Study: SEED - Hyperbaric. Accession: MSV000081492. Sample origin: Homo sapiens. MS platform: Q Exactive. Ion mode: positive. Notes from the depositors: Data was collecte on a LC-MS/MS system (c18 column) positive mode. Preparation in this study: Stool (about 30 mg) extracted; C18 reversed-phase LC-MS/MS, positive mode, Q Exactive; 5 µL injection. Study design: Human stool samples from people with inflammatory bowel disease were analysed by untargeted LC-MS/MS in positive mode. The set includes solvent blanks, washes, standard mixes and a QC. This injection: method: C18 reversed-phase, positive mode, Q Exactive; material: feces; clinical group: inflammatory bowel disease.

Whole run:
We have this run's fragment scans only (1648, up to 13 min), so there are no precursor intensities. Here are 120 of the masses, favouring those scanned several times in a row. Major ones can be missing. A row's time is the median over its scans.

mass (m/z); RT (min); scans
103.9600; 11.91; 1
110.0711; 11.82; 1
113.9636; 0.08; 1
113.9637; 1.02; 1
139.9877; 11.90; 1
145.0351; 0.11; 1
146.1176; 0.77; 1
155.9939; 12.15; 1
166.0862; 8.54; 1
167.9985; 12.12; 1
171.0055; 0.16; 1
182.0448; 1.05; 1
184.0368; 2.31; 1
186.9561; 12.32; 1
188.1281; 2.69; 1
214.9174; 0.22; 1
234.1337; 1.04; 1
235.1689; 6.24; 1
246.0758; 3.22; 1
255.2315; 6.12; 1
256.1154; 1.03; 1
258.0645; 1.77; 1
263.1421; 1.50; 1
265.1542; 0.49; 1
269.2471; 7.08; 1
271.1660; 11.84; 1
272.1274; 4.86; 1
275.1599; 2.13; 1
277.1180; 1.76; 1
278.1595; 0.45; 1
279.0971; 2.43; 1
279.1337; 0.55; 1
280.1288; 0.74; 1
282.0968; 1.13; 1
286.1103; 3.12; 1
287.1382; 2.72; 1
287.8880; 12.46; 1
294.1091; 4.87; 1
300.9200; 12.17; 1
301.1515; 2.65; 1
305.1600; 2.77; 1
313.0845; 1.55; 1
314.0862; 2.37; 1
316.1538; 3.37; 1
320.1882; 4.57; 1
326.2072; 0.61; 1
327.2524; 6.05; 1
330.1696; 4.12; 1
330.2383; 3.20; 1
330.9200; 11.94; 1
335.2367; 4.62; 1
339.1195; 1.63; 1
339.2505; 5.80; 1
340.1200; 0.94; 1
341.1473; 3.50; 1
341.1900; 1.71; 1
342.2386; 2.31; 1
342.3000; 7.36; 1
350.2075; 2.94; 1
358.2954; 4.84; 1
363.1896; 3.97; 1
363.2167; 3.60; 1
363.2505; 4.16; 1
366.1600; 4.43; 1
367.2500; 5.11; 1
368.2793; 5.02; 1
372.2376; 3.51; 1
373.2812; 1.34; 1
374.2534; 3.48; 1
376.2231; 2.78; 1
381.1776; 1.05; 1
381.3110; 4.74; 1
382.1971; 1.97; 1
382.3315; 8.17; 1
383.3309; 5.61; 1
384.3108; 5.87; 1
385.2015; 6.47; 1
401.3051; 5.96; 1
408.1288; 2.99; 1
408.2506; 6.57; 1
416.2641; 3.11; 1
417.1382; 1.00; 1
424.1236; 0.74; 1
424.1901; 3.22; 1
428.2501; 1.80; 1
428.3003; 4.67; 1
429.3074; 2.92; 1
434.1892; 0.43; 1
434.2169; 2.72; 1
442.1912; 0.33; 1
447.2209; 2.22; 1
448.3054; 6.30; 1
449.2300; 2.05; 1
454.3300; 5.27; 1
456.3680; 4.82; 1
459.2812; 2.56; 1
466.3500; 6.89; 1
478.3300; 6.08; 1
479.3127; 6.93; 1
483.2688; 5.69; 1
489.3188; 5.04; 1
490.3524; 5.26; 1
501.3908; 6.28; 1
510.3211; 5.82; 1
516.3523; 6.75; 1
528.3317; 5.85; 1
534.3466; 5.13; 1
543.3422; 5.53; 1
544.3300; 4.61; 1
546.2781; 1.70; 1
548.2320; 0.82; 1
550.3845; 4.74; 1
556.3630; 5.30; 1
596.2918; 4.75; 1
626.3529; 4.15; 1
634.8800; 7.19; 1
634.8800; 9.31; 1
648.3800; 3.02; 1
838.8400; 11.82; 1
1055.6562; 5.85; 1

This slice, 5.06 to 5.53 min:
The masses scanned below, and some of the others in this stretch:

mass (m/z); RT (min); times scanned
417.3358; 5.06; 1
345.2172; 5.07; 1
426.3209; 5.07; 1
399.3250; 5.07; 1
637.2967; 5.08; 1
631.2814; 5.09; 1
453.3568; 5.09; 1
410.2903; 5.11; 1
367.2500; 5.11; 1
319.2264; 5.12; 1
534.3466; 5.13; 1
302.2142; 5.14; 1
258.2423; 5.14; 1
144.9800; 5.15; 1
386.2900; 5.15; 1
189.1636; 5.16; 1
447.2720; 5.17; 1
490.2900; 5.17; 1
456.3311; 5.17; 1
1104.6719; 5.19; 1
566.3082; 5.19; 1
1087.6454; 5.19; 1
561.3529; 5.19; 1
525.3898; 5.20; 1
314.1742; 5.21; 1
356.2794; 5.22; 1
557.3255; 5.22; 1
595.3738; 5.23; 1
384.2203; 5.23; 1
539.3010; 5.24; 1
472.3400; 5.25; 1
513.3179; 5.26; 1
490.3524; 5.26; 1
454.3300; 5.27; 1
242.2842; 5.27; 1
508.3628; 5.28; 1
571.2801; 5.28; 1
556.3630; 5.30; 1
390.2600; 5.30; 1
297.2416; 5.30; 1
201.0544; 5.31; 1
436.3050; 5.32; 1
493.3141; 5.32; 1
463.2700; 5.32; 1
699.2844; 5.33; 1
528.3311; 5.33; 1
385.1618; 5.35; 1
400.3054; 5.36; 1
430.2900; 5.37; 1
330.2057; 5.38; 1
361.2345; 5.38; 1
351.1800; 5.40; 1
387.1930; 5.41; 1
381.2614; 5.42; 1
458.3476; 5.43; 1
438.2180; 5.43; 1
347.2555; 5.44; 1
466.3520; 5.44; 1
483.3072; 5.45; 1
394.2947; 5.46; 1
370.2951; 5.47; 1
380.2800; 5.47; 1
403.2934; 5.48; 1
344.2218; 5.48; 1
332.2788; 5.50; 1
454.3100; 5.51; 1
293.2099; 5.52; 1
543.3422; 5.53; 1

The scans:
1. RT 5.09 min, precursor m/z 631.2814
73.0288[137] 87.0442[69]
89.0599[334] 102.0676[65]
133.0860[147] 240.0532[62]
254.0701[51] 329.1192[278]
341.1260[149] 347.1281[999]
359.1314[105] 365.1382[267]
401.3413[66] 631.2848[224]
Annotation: By mass alone: 133.0860 C6H13O3+, 89.0599 C4H9O2+, 87.0442 C4H7O2+, 73.0288 C3H5O2+.

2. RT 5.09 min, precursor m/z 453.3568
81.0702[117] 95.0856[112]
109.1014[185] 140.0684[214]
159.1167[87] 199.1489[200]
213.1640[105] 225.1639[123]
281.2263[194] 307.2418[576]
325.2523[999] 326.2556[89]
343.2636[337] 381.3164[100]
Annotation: Ion formula C27H49O5+; adduct and structure open. Much of the strong signal is not assigned to this ion.

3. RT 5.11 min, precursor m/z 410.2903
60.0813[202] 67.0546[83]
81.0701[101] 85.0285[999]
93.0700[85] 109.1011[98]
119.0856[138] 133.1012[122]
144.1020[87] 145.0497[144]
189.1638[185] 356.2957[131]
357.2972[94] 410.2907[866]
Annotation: Lipid: CAR 16:3;O (C23H39NO5, [M+H]+). Only the carbons, unsaturation and extra oxygens of the chain are known.
Peak assignments: 60.0813 C3H10N+; 67.0546 C5H7+; 81.0701 C6H9+; 85.0285 C4H5O2+; 93.0700 C7H9+; 109.1011 C8H13+; 119.0856 C9H11+; 133.1012 C10H13+; 144.1020 C7H14NO2+; 145.0497 C6H9O4+; 189.1638 C14H21+; 410.2907 precursor

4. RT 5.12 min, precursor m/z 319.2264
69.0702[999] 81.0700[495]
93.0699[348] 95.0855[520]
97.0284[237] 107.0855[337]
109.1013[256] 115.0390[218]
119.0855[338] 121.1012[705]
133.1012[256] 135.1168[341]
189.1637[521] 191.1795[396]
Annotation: Formula only (level 4): ion C20H31O3+; adduct uncertain.
Peak assignments: 69.0702 C5H9+; 81.0700 C6H9+; 93.0699 C7H9+; 95.0855 C7H11+; 97.0284 C5H5O2+; 107.0855 C8H11+; 109.1013 C8H13+; 115.0390 C5H7O3+; 119.0855 C9H11+; 121.1012 C9H13+; 133.1012 C10H13+; 135.1168 C10H15+; 189.1637 C14H21+; 191.1795 C14H23+

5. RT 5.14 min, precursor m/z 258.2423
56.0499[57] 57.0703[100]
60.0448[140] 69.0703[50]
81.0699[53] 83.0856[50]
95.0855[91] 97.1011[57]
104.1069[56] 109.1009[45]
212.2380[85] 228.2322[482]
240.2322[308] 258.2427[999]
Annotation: Ion formula C15H32NO2+; adduct and structure open. Estimated probability 1.00.
Peak assignments: 56.0499 C3H6N+; 57.0703 C4H9+; 60.0448 C2H6NO+; 69.0703 C5H9+; 81.0699 C6H9+; 83.0856 C6H11+; 95.0855 C7H11+; 97.1011 C7H13+; 104.1069 C5H14NO+; 109.1009 C8H13+; 212.2380 C14H30N+; 228.2322 C14H30NO+; 240.2322 C15H30NO+; 258.2427 precursor

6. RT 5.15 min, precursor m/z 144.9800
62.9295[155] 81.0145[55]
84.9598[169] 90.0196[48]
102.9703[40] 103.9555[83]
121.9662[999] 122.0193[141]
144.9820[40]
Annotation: Reads as inorganic or metal-containing ion. Estimated probability 0.80.

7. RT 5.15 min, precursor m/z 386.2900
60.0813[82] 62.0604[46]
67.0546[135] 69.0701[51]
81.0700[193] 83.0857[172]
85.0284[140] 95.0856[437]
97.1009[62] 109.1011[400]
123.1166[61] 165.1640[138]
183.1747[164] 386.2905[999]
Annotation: Ion formula C21H40NO5+; adduct and structure open. Estimated probability 1.00.
Peak assignments: 60.0813 C3H10N+; 62.0604 C2H8NO+; 67.0546 C5H7+; 69.0701 C5H9+; 81.0700 C6H9+; 83.0857 C6H11+; 85.0284 C4H5O2+; 95.0856 C7H11+; 97.1009 C7H13+; 109.1011 C8H13+; 123.1166 C9H15+; 165.1640 C12H21+; 183.1747 C12H23O+; 386.2905 precursor

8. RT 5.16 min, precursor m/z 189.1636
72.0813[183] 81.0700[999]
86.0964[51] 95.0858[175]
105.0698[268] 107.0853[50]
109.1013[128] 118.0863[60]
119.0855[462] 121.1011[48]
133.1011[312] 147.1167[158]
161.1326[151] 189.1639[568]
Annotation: Ion formula C14H21+; adduct and structure open. Estimated probability 1.00.
Peak assignments: 81.0700 C6H9+; 95.0858 C7H11+; 105.0698 C8H9+; 107.0853 C8H11+; 109.1013 C8H13+; 119.0855 C9H11+; 121.1011 C9H13+; 133.1011 C10H13+; 147.1167 C11H15+; 161.1326 C12H17+; 189.1639 precursor

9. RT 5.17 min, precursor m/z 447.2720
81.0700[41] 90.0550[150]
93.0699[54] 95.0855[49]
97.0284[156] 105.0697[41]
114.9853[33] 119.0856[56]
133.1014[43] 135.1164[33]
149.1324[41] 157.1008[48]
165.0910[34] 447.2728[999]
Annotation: By mass alone: 157.1008 C12H13+, 149.1324 C11H17+, 135.1164 C10H15+, 133.1014 C10H13+, 119.0856 C9H11+, 105.0697 C8H9+, 97.0284 C5H5O2+, 95.0855 C7H11+, 93.0699 C7H9+, 90.0550 C3H8NO2+, 81.0700 C6H9+.

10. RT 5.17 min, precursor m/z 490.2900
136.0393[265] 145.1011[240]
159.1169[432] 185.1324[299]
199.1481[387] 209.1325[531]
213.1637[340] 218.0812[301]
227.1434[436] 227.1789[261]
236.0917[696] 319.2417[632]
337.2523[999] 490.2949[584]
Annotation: By mass alone: 159.1169 C12H15+, 145.1011 C11H13+. Ranked ion formulas (unconfirmed): C26H40N3O6+, score 0.37. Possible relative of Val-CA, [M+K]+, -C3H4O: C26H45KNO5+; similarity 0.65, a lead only.

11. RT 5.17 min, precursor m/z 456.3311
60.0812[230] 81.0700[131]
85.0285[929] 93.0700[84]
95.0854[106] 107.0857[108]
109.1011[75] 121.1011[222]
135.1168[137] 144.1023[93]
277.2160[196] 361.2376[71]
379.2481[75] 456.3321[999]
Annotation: CAR 18:2;O2, C25H45NO6, [M+H]+; acylcarnitine by its class-specific fragments.
Peak assignments: 60.0812 C3H10N+; 81.0700 C6H9+; 85.0285 C4H5O2+; 93.0700 C7H9+; 95.0854 C7H11+; 107.0857 C8H11+; 109.1011 C8H13+; 121.1011 C9H13+; 135.1168 C10H15+; 144.1023 C7H14NO2+; 277.2160 C18H29O2+; 361.2376 C22H33O4+; 379.2481 C22H35O5+; 456.3321 precursor

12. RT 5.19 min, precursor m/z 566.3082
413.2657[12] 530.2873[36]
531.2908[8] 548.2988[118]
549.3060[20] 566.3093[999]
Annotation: Likely formula C31H45NO7 ([M+Na]+, ion C31H45NNaO7+). Estimated probability 0.81. Class: Steroids and steroid derivatives.
Peak assignments: 413.2657 C24H38NaO4+; 548.2988 C31H43NNaO6+; 549.3060 C31H44NNaO6+•; 566.3093 precursor
Chance of each structure for C31H45NO7 [M+Na]+: 12% CC(CCC(=O)Nc1ccc(O)c(C(=O)O)c1)C1CCC2C3C(O)CC4CC(O)CCC4(C)C3CC(O)C12C (in silico); 4% CC(CCC(=O)Nc1ccc(C(=O)O)c(O)c1)C1CCC2C3C(O)CC4CC(O)CCC4(C)C3CC(O)C12C (in silico); 84% not listed

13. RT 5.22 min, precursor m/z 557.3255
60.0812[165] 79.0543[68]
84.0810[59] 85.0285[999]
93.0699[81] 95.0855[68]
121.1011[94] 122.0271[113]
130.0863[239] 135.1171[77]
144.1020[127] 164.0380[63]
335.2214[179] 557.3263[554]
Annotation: By mass alone: 144.1020 C7H14NO2+, 135.1171 C10H15+, 130.0863 C6H12NO2+, 121.1011 C9H13+, 95.0855 C7H11+, 93.0699 C7H9+, 85.0285 C4H5O2+, 84.0810 C5H10N+, 79.0543 C6H7+, 60.0812 C3H10N+. Ranked ion formulas (unconfirmed): C28H49N2O7S+, score 0.15.

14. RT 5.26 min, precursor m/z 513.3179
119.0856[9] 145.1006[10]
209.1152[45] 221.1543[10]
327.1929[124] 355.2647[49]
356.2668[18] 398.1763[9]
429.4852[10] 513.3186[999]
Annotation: Ion formula probably C29H46NaO6+. Estimated probability 0.65.
Peak assignments: 119.0856 C9H11+; 145.1006 C11H13+; 209.1152 C10H18NaO3+; 221.1543 C14H21O2+; 327.1929 C19H28NaO3+; 355.2647 C24H35O2+; 513.3186 precursor

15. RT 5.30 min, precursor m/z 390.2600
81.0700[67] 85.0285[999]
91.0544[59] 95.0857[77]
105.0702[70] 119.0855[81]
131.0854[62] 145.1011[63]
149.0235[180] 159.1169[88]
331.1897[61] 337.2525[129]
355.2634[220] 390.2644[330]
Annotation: By mass alone: 159.1169 C12H15+, 145.1011 C11H13+, 131.0854 C10H11+, 119.0855 C9H11+, 105.0702 C8H9+, 95.0857 C7H11+, 91.0544 C7H7+, 85.0285 C4H5O2+, 81.0700 C6H9+. Ranked ion formulas (unconfirmed): C18H36N3O6+, score 0.14.

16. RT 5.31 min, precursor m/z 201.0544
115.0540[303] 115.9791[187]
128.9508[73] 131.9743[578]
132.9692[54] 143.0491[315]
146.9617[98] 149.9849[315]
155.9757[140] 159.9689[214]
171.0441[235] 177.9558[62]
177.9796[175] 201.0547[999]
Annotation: Ion formula probably C12H9O3+. The call may need more than this one scan.

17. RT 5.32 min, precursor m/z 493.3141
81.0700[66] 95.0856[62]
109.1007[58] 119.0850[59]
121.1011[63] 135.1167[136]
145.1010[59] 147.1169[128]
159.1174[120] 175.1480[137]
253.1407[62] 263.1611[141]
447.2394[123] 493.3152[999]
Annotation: By mass alone: 159.1174 C12H15+, 147.1169 C11H15+, 145.1010 C11H13+, 135.1167 C10H15+, 121.1011 C9H13+, 119.0850 C9H11+, 109.1007 C8H13+, 95.0856 C7H11+, 81.0700 C6H9+.

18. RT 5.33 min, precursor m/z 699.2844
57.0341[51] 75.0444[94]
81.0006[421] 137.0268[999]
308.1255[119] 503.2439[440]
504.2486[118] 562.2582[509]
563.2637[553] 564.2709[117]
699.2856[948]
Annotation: By mass alone: 75.0444 C3H7O2+, 57.0341 C3H5O+.

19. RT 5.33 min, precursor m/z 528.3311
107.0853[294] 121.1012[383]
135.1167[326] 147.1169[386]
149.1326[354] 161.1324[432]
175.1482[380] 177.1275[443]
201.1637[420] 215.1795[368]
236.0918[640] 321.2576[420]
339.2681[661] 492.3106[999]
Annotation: Tentatively CC(CCC(=O)Nc1ccc(O)c(C(=O)O)c1)C1CCC2C3C(O)CC4CC(O)CCC4(C)C3CCC12C or a related isomer (C31H45NO6, [M+H]+). Estimated probability 0.51. Class: Steroids and steroid derivatives.
Peak assignments: 107.0853 C8H11+; 121.1012 C9H13+; 135.1167 C10H15+; 147.1169 C11H15+; 149.1326 C11H17+; 161.1324 C12H17+; 175.1482 C13H19+; 177.1275 C12H17O+; 201.1637 C15H21+; 215.1795 C16H23+; 236.0918 C12H14NO4+; 321.2576 C24H33+; 339.2681 C24H35O+; 492.3106 C31H42NO4+
Chance of each structure for C31H45NO6 [M+H]+: 38% CC(CCC(=O)Nc1ccc(O)c(C(=O)O)c1)C1CCC2C3C(O)CC4CC(O)CCC4(C)C3CCC12C; 62% not listed

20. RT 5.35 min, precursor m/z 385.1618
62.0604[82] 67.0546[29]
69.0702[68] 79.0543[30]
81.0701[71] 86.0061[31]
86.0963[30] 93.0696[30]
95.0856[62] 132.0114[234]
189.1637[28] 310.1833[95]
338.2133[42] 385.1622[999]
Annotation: By mass alone: 95.0856 C7H11+, 93.0696 C7H9+, 86.0963 C5H12N+, 81.0701 C6H9+, 79.0543 C6H7+, 69.0702 C5H9+, 67.0546 C5H7+, 62.0604 C2H8NO+. Ranked ion formulas (unconfirmed): C18H29N2O3S2+, score 0.14.

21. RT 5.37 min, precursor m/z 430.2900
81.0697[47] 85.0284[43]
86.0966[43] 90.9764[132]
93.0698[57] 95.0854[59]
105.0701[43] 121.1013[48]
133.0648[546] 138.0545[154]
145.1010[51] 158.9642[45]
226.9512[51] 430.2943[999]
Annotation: By mass alone: 145.1010 C11H13+, 121.1013 C9H13+, 105.0701 C8H9+, 95.0854 C7H11+, 93.0698 C7H9+, 86.0966 C5H12N+, 85.0284 C4H5O2+, 81.0697 C6H9+. Ranked ion formulas (unconfirmed): C21H40N3O6+, score 0.18.

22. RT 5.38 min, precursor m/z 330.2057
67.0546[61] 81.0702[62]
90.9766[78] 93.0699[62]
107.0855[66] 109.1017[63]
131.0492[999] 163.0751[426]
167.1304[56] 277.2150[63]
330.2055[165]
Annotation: Ion formula probably C20H28NO3+. Estimated probability 0.82.
Peak assignments: 67.0546 C5H7+; 81.0702 C6H9+; 93.0699 C7H9+; 107.0855 C8H11+; 109.1017 C8H13+; 131.0492 C9H7O+; 163.0751 C10H11O2+; 330.2055 precursor

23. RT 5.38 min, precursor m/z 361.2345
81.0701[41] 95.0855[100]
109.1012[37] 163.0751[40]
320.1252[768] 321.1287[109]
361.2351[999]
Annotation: Ion formula probably C20H34NaO4+. Another ion of the same compound would help confirm this.

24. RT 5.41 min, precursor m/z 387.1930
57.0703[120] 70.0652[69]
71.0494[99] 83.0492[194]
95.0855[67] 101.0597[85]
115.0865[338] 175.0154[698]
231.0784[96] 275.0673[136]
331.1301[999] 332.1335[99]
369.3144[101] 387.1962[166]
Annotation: Ion formula probably C21H27N2O5+. Estimated probability 0.75.
Peak assignments: 57.0703 C4H9+; 70.0652 C4H8N+; 71.0494 C4H7O+; 83.0492 C5H7O+; 95.0855 C7H11+; 101.0597 C5H9O2+; 115.0865 C5H11N2O+; 275.0673 C13H11N2O5+; 331.1301 C17H19N2O5+

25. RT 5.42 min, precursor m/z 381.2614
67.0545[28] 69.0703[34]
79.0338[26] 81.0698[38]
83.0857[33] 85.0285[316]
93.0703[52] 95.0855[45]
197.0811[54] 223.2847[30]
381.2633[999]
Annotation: By mass alone: 95.0855 C7H11+, 93.0703 C7H9+, 85.0285 C4H5O2+, 83.0857 C6H11+, 81.0698 C6H9+, 69.0703 C5H9+, 67.0545 C5H7+. Ranked ion formulas (unconfirmed): C22H37O5+, score 0.42.

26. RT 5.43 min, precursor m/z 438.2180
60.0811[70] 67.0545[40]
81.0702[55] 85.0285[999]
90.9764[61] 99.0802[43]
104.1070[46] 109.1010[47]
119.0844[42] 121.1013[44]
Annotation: By mass alone: 85.0285 C4H5O2+, 81.0702 C6H9+, 60.0811 C3H10N+. Ranked ion formulas (unconfirmed): C27H33ClNO2+, score 0.08.

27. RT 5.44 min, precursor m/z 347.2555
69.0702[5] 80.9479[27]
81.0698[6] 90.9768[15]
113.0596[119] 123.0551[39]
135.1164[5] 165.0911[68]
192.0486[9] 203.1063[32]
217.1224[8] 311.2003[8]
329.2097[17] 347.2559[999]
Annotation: By mass alone: 123.0551 C6H7N2O+, 113.0596 C6H9O2+.

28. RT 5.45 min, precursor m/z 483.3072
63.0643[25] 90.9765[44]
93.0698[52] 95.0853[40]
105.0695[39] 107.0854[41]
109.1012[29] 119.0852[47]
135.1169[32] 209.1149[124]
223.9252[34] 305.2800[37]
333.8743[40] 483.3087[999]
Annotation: Ion formula probably C28H44NaO5+. Another ion of the same compound would help confirm this. Estimated probability 0.68.
Peak assignments: 93.0698 C7H9+; 95.0853 C7H11+; 105.0695 C8H9+; 107.0854 C8H11+; 109.1012 C8H13+; 119.0852 C9H11+; 135.1169 C10H15+; 209.1149 C10H18NaO3+; 483.3087 precursor

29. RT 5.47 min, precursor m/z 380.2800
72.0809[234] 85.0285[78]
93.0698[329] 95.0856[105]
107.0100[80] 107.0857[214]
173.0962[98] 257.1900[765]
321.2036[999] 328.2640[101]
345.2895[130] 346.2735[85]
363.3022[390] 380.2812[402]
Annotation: By mass alone: 107.0857 C8H11+, 95.0856 C7H11+, 93.0698 C7H9+, 85.0285 C4H5O2+, 72.0809 C4H10N+.

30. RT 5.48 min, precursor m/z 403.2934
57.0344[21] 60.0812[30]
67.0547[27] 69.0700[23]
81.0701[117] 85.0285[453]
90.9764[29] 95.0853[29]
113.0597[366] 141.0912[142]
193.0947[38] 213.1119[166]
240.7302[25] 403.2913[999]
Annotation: By mass alone: 141.0912 C8H13O2+, 113.0597 C6H9O2+, 95.0853 C7H11+, 85.0285 C4H5O2+, 81.0701 C6H9+, 69.0700 C5H9+, 67.0547 C5H7+, 60.0812 C3H10N+.

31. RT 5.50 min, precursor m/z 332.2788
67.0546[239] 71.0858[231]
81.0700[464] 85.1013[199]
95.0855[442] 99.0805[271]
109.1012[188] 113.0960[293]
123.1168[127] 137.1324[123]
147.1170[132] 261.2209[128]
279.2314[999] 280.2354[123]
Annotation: Likely formula C18H34O4 ([M+NH4]+, ion C18H38NO4+). Estimated probability 0.98.
Peak assignments: 67.0546 C5H7+; 71.0858 C5H11+; 81.0700 C6H9+; 85.1013 C6H13+; 95.0855 C7H11+; 99.0805 C6H11O+; 109.1012 C8H13+; 113.0960 C7H13O+; 123.1168 C9H15+; 137.1324 C10H17+; 147.1170 C11H15+; 261.2209 C18H29O+; 279.2314 C18H31O2+

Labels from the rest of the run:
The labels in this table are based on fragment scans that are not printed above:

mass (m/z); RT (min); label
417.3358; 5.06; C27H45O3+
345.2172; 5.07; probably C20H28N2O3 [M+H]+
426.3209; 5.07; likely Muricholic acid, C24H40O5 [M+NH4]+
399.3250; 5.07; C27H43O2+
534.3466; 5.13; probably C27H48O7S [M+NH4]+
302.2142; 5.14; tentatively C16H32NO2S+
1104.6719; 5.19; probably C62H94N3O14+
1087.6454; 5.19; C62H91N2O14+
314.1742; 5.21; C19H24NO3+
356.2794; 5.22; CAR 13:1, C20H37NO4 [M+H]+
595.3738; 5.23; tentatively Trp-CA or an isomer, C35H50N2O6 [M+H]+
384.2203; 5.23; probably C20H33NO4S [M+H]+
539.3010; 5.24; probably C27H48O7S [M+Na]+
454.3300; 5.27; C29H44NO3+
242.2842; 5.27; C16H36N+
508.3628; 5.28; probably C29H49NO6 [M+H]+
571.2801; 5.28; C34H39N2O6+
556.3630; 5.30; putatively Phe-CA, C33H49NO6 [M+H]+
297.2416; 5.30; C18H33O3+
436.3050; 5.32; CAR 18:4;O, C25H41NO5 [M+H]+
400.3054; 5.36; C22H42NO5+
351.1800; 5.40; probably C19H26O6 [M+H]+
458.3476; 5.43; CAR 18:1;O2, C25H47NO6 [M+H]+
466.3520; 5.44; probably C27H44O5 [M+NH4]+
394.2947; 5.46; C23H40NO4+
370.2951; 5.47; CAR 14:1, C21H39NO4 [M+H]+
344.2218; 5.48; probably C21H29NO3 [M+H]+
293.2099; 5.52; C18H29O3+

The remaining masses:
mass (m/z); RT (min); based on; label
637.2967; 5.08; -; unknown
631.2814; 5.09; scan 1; unknown
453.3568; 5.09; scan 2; probably C27H49O5+ (the spectrum may be mixed)
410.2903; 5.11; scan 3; CAR 16:3;O, C23H39NO5 [M+H]+
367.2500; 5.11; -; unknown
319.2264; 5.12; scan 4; C20H31O3+
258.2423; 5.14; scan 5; C15H32NO2+
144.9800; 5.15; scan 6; probably an inorganic or metal-containing ion
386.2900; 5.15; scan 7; C21H40NO5+
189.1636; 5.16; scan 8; C14H21+
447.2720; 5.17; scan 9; unknown
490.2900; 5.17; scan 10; unknown
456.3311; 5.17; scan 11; CAR 18:2;O2, C25H45NO6 [M+H]+
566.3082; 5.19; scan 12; probably C31H45NO7 [M+Na]+
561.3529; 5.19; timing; probably [M+NH4]+ of the molecule that gives 566.3082 (C31H45NO7)
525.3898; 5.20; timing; probably [M+NH4]+ of the molecule that gives 508.3628 (C29H49NO6)
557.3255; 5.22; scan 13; unknown
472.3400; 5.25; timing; probably [M+H-2H2O]+ of the molecule that gives 508.3628 (C29H49NO6)
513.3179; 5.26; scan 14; tentatively C29H46NaO6+
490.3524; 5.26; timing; probably [M+H-H2O]+ of the molecule that gives 508.3628 (C29H49NO6)
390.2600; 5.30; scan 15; unknown
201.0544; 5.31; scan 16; tentatively C12H9O3+
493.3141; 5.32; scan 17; unknown
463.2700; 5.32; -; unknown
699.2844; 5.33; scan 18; unknown
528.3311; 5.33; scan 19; tentatively CC(CCC(=O)Nc1ccc(O)c(C(=O)O)c1)C1CCC2C3C(O)CC4CC(O)CCC4(C)C3CCC12C or an isomer, C31H45NO6 [M+H]+
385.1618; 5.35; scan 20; unknown
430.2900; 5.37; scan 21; unknown
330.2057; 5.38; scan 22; tentatively C20H28NO3+
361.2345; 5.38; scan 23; tentatively C20H34NaO4+
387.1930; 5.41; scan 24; tentatively C21H27N2O5+
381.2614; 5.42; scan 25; unknown
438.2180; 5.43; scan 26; unknown
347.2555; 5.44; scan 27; unknown
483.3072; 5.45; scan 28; tentatively C28H44NaO5+
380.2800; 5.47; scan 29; unknown
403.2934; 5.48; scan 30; unknown
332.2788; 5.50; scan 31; probably C18H34O4 [M+NH4]+
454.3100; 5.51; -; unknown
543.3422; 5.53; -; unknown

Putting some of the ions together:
- At 5.19 min, 2 masses probably come from one molecule, C31H45NO7: 566.3082 [M+Na]+ and 561.3529 [M+NH4]+.
- At 5.28 min, 4 masses probably come from one molecule, C29H49NO6: 508.3628 [M+H]+, 525.3898 [M+NH4]+, 490.3524 [M+H-H2O]+ and 472.3400 [M+H-2H2O]+.